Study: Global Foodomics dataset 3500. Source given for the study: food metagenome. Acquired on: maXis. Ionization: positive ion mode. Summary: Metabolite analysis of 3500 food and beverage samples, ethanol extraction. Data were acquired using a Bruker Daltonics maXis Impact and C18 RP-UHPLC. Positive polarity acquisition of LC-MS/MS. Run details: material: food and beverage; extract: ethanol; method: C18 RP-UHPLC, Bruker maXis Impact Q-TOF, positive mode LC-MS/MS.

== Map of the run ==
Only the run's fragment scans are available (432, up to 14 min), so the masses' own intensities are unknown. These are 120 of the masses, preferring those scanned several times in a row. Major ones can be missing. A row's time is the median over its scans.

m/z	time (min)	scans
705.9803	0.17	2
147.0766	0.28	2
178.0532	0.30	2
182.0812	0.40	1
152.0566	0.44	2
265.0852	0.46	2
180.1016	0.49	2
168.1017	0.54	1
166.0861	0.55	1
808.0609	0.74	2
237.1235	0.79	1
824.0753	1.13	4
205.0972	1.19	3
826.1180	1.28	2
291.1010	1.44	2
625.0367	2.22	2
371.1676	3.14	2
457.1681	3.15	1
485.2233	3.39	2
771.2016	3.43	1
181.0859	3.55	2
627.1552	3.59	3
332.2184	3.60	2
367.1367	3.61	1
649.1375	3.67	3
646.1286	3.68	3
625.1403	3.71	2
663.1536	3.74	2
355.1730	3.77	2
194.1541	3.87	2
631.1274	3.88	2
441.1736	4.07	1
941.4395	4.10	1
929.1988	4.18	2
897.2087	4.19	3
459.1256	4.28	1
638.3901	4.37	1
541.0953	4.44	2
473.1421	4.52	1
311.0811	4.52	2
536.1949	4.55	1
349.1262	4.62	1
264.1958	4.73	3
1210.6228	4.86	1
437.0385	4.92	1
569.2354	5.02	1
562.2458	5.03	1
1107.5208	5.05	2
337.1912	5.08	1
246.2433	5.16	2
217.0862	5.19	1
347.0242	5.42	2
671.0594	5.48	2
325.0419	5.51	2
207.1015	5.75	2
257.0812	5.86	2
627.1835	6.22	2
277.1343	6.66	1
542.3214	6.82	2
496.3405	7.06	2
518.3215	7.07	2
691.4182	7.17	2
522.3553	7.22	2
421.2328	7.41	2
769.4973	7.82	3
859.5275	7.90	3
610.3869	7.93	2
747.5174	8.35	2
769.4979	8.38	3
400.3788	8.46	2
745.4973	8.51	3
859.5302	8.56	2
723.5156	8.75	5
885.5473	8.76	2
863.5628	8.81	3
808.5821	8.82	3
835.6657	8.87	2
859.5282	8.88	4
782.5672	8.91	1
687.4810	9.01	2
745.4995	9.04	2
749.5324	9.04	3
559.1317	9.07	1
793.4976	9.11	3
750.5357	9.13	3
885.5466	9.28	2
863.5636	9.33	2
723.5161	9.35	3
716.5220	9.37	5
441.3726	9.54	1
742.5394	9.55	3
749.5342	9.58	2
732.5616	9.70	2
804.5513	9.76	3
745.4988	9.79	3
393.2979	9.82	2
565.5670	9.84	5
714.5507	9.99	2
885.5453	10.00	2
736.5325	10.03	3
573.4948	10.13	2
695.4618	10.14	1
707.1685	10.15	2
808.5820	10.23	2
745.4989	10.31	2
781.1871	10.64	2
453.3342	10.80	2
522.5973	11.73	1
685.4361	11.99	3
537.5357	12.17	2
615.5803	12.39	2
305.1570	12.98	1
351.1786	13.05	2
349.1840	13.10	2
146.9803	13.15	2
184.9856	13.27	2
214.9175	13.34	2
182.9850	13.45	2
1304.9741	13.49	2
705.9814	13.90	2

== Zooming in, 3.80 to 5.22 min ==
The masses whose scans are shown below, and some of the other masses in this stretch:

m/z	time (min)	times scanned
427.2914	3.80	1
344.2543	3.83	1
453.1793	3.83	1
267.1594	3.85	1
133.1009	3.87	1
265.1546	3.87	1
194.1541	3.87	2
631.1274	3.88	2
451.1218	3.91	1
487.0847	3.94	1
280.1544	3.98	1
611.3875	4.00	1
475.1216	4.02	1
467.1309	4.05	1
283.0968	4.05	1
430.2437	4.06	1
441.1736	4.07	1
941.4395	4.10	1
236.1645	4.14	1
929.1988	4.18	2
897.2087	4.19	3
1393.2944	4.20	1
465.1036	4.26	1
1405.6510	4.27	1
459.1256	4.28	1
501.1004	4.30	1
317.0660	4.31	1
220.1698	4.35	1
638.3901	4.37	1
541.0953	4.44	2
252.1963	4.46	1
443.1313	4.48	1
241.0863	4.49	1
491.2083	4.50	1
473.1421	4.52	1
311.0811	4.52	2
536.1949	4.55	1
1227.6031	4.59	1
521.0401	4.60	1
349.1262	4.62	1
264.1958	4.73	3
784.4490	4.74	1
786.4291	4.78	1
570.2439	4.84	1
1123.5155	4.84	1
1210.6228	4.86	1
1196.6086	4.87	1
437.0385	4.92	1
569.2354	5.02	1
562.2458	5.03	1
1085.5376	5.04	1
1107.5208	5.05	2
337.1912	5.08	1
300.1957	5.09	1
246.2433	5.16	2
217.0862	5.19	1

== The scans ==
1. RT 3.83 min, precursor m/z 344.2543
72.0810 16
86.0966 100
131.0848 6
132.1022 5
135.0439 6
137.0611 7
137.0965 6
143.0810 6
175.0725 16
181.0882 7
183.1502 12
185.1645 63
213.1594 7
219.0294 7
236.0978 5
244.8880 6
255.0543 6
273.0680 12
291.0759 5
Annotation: C17H34N3O4+; most likely C17H33N3O4 as [M+H]+. No structure assigned. Confidence 0.92.
Chance of each structure for C17H33N3O4 [M+H]+:
- Val-Ile-Ile, CCC(C)C(NC(=O)C(NC(=O)C(N)C(C)C)C(C)CC)C(=O)O: 0.06
- Val-Ile-Leu, CCC(C)C(NC(=O)C(N)C(C)C)C(=O)NC(CC(C)C)C(=O)O: 0.04
- Val-Leu-Ile, CCC(C)C(NC(=O)C(CC(C)C)NC(=O)C(N)C(C)C)C(=O)O: 0.03
- not listed: 0.87
Peaks:
- m/z 72.0810 C4H10N+
- m/z 86.0966 C5H12N+
- m/z 131.0848 C10H11+
- m/z 132.1022 C6H14NO2+
- m/z 135.0439 C8H7O2+
- m/z 137.0965 C9H13O+
- m/z 143.0810 C6H11N2O2+
- m/z 183.1502 C10H19N2O+
- m/z 185.1645 C10H21N2O+
- m/z 213.1594 C11H21N2O2+

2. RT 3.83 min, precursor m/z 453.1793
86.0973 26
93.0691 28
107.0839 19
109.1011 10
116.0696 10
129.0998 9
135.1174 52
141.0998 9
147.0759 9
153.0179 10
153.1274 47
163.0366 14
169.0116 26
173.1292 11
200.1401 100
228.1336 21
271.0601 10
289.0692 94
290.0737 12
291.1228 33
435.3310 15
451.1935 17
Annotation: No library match. No confident formula. Small ions: 153.1274 C10H17O+, 147.0759 C5H11N2O3+, 135.1174 C10H15+, 109.1011 C8H13+.

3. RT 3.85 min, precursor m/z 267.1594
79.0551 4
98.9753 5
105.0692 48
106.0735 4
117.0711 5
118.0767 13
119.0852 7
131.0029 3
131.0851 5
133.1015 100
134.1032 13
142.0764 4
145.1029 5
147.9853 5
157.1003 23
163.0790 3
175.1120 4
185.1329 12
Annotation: The ion is C15H23O4+. Confidence 0.99.
Chance of each structure for C15H22O4 [M+H]+:
- Artemin, C=C1CCC(O)C2(C)CCC3C(C)C(=O)OC3C12O: 0.08
- C=C1CCC(O)C2(C)CC(O)C3C(C)C(=O)OC3C12: 0.03
- not listed: 0.89
Peaks:
- m/z 79.0551 C6H7+
- m/z 105.0692 C8H9+
- m/z 119.0852 C9H11+
- m/z 131.0851 C10H11+
- m/z 133.1015 C10H13+
- m/z 157.1003 C12H13+
- m/z 185.1329 C14H17+

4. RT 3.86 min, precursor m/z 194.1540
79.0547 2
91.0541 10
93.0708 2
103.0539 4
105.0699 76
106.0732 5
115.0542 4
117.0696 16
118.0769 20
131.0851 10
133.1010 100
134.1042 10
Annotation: The ion is C12H20NO+. Confidence 1.00.
Peaks:
- m/z 91.0541 C7H7+
- m/z 105.0699 C8H9+ loss of C4H11NO
- m/z 117.0696 C9H9+
- m/z 118.0769 C9H10+•
- m/z 131.0851 C10H11+
- m/z 133.1010 C10H13+ loss of C2H7NO

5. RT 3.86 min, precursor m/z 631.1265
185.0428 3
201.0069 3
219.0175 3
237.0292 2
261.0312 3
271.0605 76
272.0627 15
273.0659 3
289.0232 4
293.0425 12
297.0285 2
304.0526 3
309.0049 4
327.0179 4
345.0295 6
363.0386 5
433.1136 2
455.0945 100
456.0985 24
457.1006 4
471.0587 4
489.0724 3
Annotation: C27H28NaO16+; most likely C27H28O16 as [M+Na]+. No structure assigned. Confidence 0.96.
Peaks:
- m/z 271.0605 C15H11O5+
- m/z 293.0425 C15H10NaO5+
- m/z 345.0295 C9H13O14+
- m/z 455.0945 C21H20NaO10+

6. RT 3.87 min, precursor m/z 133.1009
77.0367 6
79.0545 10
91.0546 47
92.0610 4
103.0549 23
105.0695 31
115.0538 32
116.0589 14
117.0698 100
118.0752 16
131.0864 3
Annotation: The ion is C10H13+. Confidence 1.00.
Peaks:
- m/z 79.0545 C6H7+ loss of C4H6
- m/z 91.0546 C7H7+ loss of C3H6
- m/z 103.0549 C8H7+ loss of C2H6
- m/z 105.0695 C8H9+ loss of C2H4
- m/z 117.0698 C9H9+ loss of CH4

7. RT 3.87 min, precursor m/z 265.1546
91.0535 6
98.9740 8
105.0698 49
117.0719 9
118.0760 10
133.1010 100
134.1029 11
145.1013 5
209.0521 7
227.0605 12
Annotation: Tentatively CC(C)c1ccc(CNC(CC(N)=O)C(=O)O)cc1 (C14H20N2O3, [M+H]+). Confidence 0.66.
Chance of each structure for C14H20N2O3 [M+H]+:
- CC(C)c1ccc(CNC(CC(N)=O)C(=O)O)cc1: 0.66
- not listed: 0.34
Peaks:
- m/z 91.0535 C7H7+
- m/z 105.0698 C8H9+
- m/z 133.1010 C10H13+
- m/z 145.1013 C11H13+

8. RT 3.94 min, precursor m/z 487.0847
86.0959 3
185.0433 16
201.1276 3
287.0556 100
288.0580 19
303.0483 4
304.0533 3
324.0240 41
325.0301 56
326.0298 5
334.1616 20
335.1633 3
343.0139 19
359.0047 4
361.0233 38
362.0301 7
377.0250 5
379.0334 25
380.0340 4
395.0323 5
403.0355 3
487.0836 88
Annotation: The ion is C21H20NaO12+. This scan alone may not settle the call.

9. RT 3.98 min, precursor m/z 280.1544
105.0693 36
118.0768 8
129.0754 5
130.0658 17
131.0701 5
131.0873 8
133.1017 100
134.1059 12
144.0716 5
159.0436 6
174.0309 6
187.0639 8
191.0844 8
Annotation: The ion is C15H22NO4+. Confidence 0.99.
Peaks:
- m/z 105.0693 C8H9+
- m/z 130.0658 C9H8N+
- m/z 133.1017 C10H13+

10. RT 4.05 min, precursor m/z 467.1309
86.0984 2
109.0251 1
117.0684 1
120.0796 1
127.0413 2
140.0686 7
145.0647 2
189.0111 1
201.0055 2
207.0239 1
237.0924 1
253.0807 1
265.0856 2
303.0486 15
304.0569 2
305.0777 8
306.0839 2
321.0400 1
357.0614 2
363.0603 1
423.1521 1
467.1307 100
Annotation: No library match. No confident formula. Neutral losses: C6H10O5 to 305.0777.

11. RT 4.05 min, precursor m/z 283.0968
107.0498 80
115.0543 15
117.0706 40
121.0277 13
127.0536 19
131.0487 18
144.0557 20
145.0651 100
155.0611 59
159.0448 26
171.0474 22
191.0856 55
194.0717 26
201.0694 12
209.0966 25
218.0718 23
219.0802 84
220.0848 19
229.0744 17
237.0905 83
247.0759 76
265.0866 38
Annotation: C17H15O4+; most likely C17H14O4 as [M+H]+. No structure assigned. Confidence 0.94.
Chance of each structure for C17H14O4 [M+H]+:
- O=C(O)C(C=Cc1ccc(O)cc1)=Cc1ccc(O)cc1: 0.08
- O=C(O)C=Cc1ccc(O)c(C=Cc2ccc(O)cc2)c1: 0.04
- not listed: 0.88
Peaks:
- m/z 107.0498 C7H7O+
- m/z 115.0543 C9H7+
- m/z 117.0706 C9H9+
- m/z 121.0277 C7H5O2+
- m/z 127.0536 C10H7+
- m/z 131.0487 C9H7O+
- m/z 145.0651 C10H9O+
- m/z 159.0448 C10H7O2+
- m/z 191.0856 C15H11+ loss of C2H4O4
- m/z 201.0694 C16H9+
- m/z 209.0966 C15H13O+ loss of C2H2O3
- m/z 218.0718 C16H10O+•
- m/z 219.0802 C16H11O+ loss of CH2O2 + H2O
- m/z 237.0905 C16H13O2+ loss of CH2O2
- m/z 247.0759 C17H11O2+ loss of 2 H2O
- m/z 265.0866 C17H13O3+ loss of H2O

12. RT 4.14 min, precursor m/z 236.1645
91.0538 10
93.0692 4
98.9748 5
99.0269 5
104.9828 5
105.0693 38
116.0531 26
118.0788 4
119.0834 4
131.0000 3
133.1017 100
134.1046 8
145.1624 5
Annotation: The ion is C14H22NO2+. Confidence 0.97.
Peaks:
- m/z 91.0538 C7H7+
- m/z 105.0693 C8H9+
- m/z 133.1017 C10H13+

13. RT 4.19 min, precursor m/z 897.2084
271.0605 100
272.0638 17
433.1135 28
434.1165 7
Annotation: Ion formula probably C42H41O22+. This scan alone may not settle the call. Confidence 0.84.
Peaks:
- m/z 271.0605 C15H11O5+
- m/z 433.1135 C21H21O10+

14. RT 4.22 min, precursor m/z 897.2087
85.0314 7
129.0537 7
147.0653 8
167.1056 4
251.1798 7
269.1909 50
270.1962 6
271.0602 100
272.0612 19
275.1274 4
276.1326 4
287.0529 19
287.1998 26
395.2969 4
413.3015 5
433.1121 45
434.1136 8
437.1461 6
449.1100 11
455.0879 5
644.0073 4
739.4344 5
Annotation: Ion formula probably C42H41O22+. Confidence 0.86.
Peaks:
- m/z 129.0537 C6H9O3+
- m/z 147.0653 C6H11O4+
- m/z 251.1798 C19H23+
- m/z 269.1909 C19H25O+
- m/z 271.0602 C15H11O5+
- m/z 287.1998 C19H27O2+
- m/z 433.1121 C21H21O10+
- m/z 455.0879 C12H23O18+

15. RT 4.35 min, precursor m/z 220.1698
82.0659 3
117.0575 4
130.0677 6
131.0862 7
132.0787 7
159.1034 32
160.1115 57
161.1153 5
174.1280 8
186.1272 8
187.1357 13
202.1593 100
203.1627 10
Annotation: C14H22NO+; most likely C14H21NO as [M+H]+. No structure assigned. Confidence 0.99.
Peaks:
- m/z 131.0862 C10H11+ loss of C4H11NO
- m/z 159.1034 C11H13N+•
- m/z 160.1115 C11H14N+ loss of C3H8O
- m/z 174.1280 C12H16N+ loss of C2H6O
- m/z 186.1272 C13H16N+
- m/z 187.1357 C13H17N+•
- m/z 202.1593 C14H20N+ loss of H2O

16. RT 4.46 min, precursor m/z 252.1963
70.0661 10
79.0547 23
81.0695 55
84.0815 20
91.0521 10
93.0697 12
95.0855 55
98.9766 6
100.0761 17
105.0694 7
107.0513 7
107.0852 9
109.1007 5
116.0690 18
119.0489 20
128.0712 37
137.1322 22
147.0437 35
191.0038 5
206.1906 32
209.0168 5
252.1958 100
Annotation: The ion is C15H26NO2+. Confidence 1.00.
Peaks:
- m/z 70.0661 C4H8N+
- m/z 79.0547 C6H7+
- m/z 81.0695 C6H9+
- m/z 84.0815 C5H10N+
- m/z 93.0697 C7H9+
- m/z 95.0855 C7H11+
- m/z 100.0761 C5H10NO+
- m/z 105.0694 C8H9+
- m/z 107.0852 C8H11+
- m/z 109.1007 C8H13+
- m/z 119.0489 C8H7O+
- m/z 128.0712 C6H10NO2+
- m/z 137.1322 C10H17+
- m/z 206.1906 C14H24N+ loss of CH2O2
- m/z 252.1958 C15H26NO2+ precursor

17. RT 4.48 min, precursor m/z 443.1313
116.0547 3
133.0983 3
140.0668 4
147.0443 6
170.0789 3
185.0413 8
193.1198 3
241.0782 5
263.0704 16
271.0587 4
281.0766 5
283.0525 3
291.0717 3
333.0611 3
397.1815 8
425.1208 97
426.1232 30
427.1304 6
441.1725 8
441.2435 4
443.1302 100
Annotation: Ion formula probably C21H24NaO9+. Confidence 0.86.
Peaks:
- m/z 147.0443 C9H7O2+
- m/z 185.0413 C6H10NaO5+
- m/z 271.0587 C13H12NaO5+
- m/z 425.1208 C21H22NaO8+ loss of H2O
- m/z 443.1302 C21H24NaO9+ precursor

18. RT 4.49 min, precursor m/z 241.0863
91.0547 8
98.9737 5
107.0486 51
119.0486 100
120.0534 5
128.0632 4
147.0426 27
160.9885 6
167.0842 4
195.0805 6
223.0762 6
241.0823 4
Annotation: The ion is C15H13O3+. Confidence 1.00.
Chance of each structure for C15H12O3 [M+H]+:
- 3-(4-hydroxyphenyl)-2,3-dihydrochromen-4-one, O=C1c2ccccc2OCC1c1ccc(O)cc1: 0.17
- 3-(4-hydroxyphenyl)-3,4-dihydrochromen-2-one, O=C1Oc2ccccc2CC1c1ccc(O)cc1: 0.03
- not listed: 0.80
Peaks:
- m/z 91.0547 C7H7+
- m/z 107.0486 C7H7O+
- m/z 119.0486 C8H7O+
- m/z 195.0805 C14H11O+ loss of CH2O2
- m/z 223.0762 C15H11O2+ loss of H2O

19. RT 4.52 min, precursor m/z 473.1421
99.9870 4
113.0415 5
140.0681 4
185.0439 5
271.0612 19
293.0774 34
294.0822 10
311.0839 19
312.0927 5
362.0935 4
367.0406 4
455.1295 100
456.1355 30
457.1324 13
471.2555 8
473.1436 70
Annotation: C22H26NaO10+; most likely C22H26O10 as [M+Na]+. No structure assigned.

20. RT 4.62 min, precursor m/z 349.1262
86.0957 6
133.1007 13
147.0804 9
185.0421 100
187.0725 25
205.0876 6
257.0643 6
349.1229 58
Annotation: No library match. Ranked ion formulas (unconfirmed): C16H22NaO7+, score 0.60. Top candidate: [M+Na]+ of C16H22O7. If C16H22NaO7+: fragment formulas: 187.0725 C10H12NaO2+, 185.0421 C6H10NaO5+, 147.0804 C10H11O+, 133.1007 C10H13+. Neutral losses: C6H10O5 to 187.0725.

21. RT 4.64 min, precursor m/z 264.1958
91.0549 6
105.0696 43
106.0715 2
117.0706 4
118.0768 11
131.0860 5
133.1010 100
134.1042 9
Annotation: The ion is C16H26NO2+. Confidence 1.00.
Peaks:
- m/z 91.0549 C7H7+
- m/z 105.0696 C8H9+
- m/z 118.0768 C9H10+•
- m/z 131.0860 C10H11+
- m/z 133.1010 C10H13+

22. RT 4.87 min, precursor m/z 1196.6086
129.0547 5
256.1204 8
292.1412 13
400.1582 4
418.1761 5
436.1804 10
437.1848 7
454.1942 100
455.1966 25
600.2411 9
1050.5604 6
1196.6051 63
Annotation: Ion formula probably C56H94NO26+. This ion alone may not settle the call. Confidence 0.71.
Peaks:
- m/z 129.0547 C6H9O3+
- m/z 436.1804 C18H30NO11+
- m/z 454.1942 C33H26O2+•
- m/z 1196.6051 C56H94NO26+ precursor

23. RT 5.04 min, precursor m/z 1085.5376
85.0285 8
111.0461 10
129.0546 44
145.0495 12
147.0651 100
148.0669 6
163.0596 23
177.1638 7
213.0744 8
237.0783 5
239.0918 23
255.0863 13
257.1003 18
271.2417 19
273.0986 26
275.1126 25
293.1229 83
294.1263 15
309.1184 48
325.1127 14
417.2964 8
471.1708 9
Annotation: [M+H]+ of Capsianoside ii (C50H84O25); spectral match. C=CC(C)(CCC=C(C)CCC=C(C)CCC=C(C)COC1OC(C)C(O)C(OC2OC(COC3OC(C)C(O)C(O)C3O)C(O)C(O)C2O)C1O)OC1OC(CO)C(O)C(O)C1OC1OC(CO)C(O)C(O)C1O Stereochemistry is not determined.
Peaks:
- m/z 85.0285 C4H5O2+
- m/z 129.0546 C6H9O3+
- m/z 145.0495 C6H9O4+
- m/z 147.0651 C6H11O4+
- m/z 163.0596 C6H11O5+
- m/z 239.0918 C12H15O5+
- m/z 255.0863 C12H15O6+
- m/z 271.2417 C20H31+
- m/z 275.1126 C12H19O7+
- m/z 293.1229 C12H21O8+
- m/z 309.1184 C12H21O9+
- m/z 325.1127 C12H21O10+
- m/z 471.1708 C18H31O14+

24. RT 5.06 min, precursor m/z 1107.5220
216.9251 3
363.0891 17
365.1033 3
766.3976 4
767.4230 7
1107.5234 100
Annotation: Appears at about the same time as scan 23, and together they fit one molecule, C50H84O25, as [M+H]+ there and [M+Na]+ here. [M+Na]+ of C50H84O25; a weak lead is Capsianoside ii, C=CC(C)(CCC=C(C)CCC=C(C)CCC=C(C)COC1OC(C)C(O)C(OC2OC(COC3OC(C)C(O)C(O)C3O)C(O)C(O)C2O)C1O)OC1OC(CO)C(O)C(O)C1OC1OC(CO)C(O)C(O)C1O or something close to it. Confidence 0.65.
Peaks:
- m/z 363.0891 C12H20NaO11+
- m/z 365.1033 C21H17O6+
- m/z 767.4230 C40H63O14+
- m/z 1107.5234 C50H84NaO25+ precursor

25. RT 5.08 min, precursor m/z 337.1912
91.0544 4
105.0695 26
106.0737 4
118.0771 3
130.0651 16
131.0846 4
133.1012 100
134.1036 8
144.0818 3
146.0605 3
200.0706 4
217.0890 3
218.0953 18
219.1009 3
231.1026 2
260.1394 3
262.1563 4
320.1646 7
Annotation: [M+H]+ of C21H24N2O2; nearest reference CC(C)c1ccc(CNC(Cc2c[nH]c3ccccc23)C(=O)O)cc1, or a close isomer.
Peaks:
- m/z 91.0544 C7H7+
- m/z 105.0695 C8H9+
- m/z 130.0651 C9H8N+
- m/z 131.0846 C10H11+
- m/z 133.1012 C10H13+
- m/z 146.0605 C9H8NO+
- m/z 200.0706 C12H10NO2+
- m/z 320.1646 C21H22NO2+ loss of NH3

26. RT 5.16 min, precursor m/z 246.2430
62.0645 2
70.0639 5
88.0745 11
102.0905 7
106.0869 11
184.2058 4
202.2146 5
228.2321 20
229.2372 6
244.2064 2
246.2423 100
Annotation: The ion is C14H32NO2+. This scan alone may not settle the call. Confidence 0.98.
Peaks:
- m/z 184.2058 C12H26N+ loss of C2H6O2
- m/z 228.2321 C14H30NO+ loss of H2O
- m/z 246.2423 C14H32NO2+ precursor

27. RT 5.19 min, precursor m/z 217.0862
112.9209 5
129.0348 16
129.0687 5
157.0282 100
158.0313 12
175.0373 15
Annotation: C13H13O3+; most likely C13H12O3 as [M+H]+. No structure assigned. Confidence 0.71.

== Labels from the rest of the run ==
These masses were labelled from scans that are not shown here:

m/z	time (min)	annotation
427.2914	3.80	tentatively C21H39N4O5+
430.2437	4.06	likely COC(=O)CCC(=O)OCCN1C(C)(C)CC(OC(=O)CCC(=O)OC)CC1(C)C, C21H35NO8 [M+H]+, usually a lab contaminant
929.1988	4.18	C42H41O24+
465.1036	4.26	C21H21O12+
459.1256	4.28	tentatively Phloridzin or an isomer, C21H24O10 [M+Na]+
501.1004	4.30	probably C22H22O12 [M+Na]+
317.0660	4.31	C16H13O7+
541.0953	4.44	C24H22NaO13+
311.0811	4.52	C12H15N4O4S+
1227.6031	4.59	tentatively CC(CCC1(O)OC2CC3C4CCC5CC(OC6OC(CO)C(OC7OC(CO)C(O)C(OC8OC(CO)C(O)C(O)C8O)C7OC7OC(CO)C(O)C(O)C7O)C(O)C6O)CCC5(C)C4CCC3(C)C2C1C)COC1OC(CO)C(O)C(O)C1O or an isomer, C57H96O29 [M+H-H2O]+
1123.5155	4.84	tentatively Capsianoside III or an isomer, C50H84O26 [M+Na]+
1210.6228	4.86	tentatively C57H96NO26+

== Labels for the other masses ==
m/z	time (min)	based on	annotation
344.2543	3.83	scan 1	probably C17H33N3O4 [M+H]+
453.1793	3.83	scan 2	no label
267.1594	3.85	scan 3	C15H23O4+
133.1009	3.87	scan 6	C10H13+
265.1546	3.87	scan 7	tentatively CC(C)c1ccc(CNC(CC(N)=O)C(=O)O)cc1, C14H20N2O3 [M+H]+
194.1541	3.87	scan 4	C12H20NO+
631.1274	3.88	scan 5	probably C27H28O16 [M+Na]+
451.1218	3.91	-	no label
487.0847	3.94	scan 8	probably C21H20NaO12+
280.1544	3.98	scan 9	C15H22NO4+
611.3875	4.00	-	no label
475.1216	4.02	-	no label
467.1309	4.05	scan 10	no label
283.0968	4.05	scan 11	probably C17H14O4 [M+H]+
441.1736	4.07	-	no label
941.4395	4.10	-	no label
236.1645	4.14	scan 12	C14H22NO2+
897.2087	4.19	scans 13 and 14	tentatively C42H41O22+
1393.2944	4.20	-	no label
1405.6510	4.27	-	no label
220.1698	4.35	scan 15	probably C14H21NO [M+H]+
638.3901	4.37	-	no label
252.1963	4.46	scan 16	C15H26NO2+
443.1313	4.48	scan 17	tentatively C21H24NaO9+
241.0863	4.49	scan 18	C15H13O3+
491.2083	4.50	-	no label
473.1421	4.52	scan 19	probably C22H26O10 [M+Na]+
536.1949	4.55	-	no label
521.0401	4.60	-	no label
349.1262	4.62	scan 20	no label
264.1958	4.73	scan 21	C16H26NO2+
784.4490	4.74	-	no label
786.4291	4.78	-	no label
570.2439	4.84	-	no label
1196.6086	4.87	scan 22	tentatively C56H94NO26+
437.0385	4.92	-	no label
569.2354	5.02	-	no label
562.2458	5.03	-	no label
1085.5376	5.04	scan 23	putatively Capsianoside ii or an isomer, C50H84O25 [M+H]+
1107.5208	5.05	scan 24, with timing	probably [M+Na]+ of the molecule that gives 1085.5376 (putatively Capsianoside ii or an isomer)
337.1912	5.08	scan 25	tentatively CC(C)c1ccc(CNC(Cc2c[nH]c3ccccc23)C(=O)O)cc1 or an isomer, C21H24N2O2 [M+H]+
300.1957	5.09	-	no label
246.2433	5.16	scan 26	probably C14H32NO2+
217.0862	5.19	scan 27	probably C13H12O3 [M+H]+

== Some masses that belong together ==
- At 5.04 min, 2 masses probably come from one molecule, putatively Capsianoside ii or an isomer (C50H84O25): 1085.5376 [M+H]+ and 1107.5208 [M+Na]+.